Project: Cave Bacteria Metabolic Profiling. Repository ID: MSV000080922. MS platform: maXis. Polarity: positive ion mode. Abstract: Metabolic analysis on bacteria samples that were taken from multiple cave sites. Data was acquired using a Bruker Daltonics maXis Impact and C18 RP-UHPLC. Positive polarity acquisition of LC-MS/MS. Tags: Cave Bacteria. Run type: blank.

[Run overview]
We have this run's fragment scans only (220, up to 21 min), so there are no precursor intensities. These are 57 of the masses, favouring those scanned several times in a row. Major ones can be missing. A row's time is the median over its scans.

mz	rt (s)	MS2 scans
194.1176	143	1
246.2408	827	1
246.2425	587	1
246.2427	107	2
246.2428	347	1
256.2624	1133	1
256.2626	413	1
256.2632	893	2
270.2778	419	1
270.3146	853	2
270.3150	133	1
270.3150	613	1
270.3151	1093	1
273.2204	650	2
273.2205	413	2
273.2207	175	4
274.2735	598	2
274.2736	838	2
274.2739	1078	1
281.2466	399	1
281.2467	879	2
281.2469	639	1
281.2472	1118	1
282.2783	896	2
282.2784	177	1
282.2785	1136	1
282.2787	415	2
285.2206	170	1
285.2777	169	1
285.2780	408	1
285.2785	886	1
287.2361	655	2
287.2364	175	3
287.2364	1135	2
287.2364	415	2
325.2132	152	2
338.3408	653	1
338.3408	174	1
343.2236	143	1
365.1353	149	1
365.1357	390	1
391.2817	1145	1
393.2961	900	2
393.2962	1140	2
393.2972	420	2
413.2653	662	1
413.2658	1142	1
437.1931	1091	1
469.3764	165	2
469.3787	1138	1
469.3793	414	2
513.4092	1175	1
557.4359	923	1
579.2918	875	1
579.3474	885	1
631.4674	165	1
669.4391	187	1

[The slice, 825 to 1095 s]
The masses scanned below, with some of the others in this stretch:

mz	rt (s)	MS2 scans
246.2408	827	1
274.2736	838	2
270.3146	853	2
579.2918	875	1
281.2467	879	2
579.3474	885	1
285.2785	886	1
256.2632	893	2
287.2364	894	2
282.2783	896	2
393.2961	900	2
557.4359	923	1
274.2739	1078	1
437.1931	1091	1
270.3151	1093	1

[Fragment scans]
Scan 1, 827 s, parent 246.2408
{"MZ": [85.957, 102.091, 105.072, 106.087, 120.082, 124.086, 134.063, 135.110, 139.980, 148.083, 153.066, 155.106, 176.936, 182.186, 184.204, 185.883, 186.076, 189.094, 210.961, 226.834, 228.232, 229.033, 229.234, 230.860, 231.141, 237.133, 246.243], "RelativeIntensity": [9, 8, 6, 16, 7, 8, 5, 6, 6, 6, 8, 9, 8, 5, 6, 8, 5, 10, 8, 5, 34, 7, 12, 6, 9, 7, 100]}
Best ion formula, uncertain: C14H32NO2+. This scan alone may not settle the call.

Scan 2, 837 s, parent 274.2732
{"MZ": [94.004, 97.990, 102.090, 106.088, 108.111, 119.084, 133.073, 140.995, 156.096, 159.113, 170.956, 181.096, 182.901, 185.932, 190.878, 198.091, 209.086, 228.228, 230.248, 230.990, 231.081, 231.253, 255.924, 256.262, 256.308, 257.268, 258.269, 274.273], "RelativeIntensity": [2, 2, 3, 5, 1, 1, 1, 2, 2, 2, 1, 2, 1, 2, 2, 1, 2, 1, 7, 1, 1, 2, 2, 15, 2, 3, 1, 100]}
Ion C16H36NO2+, likely [M+H]+ of C16H35NO2; structure open. Estimated probability 0.74.
Possible structures (probability):
9% Palmitic acid, CCCCCCCCCCCCCCCC(=O)O as [M+NH4]+
4% Lauryldiethanolamine, CCCCCCCCCCCCN(CCO)CCO as [M+H]+
87% none of these
Peak formulas, by exact mass:
102.090 = C5H12NO+
106.088 = C4H12NO2+
230.248 = C14H32NO+ (loss of C2H4O)
256.262 = C16H34NO+ (loss of H2O)
274.273 = C16H36NO2+ (precursor)

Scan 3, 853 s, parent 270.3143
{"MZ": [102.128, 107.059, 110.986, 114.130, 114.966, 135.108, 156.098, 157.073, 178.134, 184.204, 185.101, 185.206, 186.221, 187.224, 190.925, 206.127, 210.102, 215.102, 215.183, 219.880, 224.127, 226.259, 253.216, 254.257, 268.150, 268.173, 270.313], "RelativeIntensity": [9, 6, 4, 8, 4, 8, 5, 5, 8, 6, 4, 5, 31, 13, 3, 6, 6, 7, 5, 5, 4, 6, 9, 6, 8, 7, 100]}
Best ion formula, uncertain: C18H40N+.

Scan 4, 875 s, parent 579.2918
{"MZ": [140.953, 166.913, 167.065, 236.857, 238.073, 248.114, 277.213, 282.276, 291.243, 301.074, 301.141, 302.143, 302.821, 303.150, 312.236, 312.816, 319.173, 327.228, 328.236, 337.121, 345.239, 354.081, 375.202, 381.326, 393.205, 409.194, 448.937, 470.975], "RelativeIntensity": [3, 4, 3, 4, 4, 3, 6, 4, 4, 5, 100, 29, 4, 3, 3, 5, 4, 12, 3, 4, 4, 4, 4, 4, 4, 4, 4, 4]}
Best ion formula, uncertain: C32H44NaO8+. Estimated probability 0.54.
Peak formulas, by exact mass:
301.074 = C16H13O6+
327.228 = C20H32NaO2+

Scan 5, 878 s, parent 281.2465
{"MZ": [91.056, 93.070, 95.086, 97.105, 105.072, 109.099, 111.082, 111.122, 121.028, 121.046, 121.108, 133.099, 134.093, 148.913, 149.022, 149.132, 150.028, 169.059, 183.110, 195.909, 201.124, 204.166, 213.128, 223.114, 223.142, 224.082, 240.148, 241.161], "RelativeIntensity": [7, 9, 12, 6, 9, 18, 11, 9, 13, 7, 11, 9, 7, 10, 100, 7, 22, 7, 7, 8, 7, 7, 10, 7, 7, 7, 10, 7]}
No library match. Formula: undetermined. Fragments with one fitting formula: 111.082 C7H11O+, 95.086 C7H11+.

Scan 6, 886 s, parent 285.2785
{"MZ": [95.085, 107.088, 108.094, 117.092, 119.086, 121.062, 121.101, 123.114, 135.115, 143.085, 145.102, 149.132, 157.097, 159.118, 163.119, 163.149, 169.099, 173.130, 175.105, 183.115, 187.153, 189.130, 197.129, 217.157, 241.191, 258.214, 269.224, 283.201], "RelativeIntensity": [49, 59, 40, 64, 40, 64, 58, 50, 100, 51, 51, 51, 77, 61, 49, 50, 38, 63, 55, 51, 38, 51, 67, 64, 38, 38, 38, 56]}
Best ion formula, uncertain: C18H37O2+. This scan alone may not settle the call. Much of the strong signal is not assigned to this ion.

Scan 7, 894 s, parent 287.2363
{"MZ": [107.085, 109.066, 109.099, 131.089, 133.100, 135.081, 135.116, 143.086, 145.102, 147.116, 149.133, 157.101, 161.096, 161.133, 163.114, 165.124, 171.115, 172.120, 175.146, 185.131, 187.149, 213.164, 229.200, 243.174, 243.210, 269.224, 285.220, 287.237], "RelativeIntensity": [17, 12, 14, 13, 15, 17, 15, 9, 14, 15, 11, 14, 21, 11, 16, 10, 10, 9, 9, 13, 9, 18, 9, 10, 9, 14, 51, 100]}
Ion formula C20H31O+; adduct and structure open. Estimated probability 1.00.
Peak formulas, by exact mass:
107.085 = C8H11+
109.066 = C7H9O+
133.100 = C10H13+
135.081 = C9H11O+
135.116 = C10H15+
143.086 = C11H11+
145.102 = C11H13+
147.116 = C11H15+
149.133 = C11H17+
157.101 = C12H13+
161.096 = C11H13O+
161.133 = C12H17+
175.146 = C13H19+
185.131 = C14H17+
187.149 = C14H19+
213.164 = C16H21+ (loss of C4H10O)
243.174 = C17H23O+ (loss of C3H8)
243.210 = C18H27+ (loss of C2H4O)
269.224 = C20H29+ (loss of H2O)
287.237 = C20H31O+ (precursor)

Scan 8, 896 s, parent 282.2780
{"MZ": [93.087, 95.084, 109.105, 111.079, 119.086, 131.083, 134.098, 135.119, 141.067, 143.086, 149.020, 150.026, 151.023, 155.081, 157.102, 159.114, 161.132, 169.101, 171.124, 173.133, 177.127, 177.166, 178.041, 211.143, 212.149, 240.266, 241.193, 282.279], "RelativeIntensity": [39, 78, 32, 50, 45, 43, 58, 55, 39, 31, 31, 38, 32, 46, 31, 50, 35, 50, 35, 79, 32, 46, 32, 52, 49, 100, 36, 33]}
Best ion formula, uncertain: C18H36NO+. Much of the strong signal is not assigned to this ion.

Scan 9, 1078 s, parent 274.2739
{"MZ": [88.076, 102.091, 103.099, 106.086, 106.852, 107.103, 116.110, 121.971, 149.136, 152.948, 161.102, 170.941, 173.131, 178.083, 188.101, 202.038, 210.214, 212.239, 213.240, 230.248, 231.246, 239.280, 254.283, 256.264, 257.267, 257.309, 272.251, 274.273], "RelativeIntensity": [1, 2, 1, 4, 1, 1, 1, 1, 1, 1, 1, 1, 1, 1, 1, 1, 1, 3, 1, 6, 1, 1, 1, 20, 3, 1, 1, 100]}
Ion C16H36NO2+, likely [M+H]+ of C16H35NO2; structure open. Estimated probability 0.88.
Possible structures (probability):
9% Palmitic acid, CCCCCCCCCCCCCCCC(=O)O as [M+NH4]+
5% Lauryldiethanolamine, CCCCCCCCCCCCN(CCO)CCO as [M+H]+
86% none of these
Peak formulas, by exact mass:
88.076 = C4H10NO+
102.091 = C5H12NO+
106.086 = C4H12NO2+
212.239 = C14H30N+ (loss of C2H6O2)
230.248 = C14H32NO+ (loss of C2H4O)
256.264 = C16H34NO+ (loss of H2O)
274.273 = C16H36NO2+ (precursor)

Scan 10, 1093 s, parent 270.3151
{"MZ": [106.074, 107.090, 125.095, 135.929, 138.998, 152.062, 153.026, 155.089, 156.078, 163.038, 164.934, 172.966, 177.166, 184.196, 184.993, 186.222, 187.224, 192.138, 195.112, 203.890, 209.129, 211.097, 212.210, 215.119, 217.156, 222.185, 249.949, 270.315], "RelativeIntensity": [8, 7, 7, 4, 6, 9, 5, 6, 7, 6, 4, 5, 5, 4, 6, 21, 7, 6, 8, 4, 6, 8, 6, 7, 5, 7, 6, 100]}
Best ion formula, uncertain: C18H40N+.

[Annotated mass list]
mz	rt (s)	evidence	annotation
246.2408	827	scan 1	tentatively C14H32NO2+
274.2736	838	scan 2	probably C16H35NO2 [M+H]+
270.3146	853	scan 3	tentatively C18H40N+
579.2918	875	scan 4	tentatively C32H44NaO8+
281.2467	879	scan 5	unknown
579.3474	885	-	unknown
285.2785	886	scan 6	tentatively C18H37O2+ (the spectrum may be mixed)
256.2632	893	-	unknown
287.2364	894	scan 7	C20H31O+
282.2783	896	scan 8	tentatively C18H36NO+ (the spectrum may be mixed)
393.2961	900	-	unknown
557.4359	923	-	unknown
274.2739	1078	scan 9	probably C16H35NO2 [M+H]+
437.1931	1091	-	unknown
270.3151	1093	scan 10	tentatively C18H40N+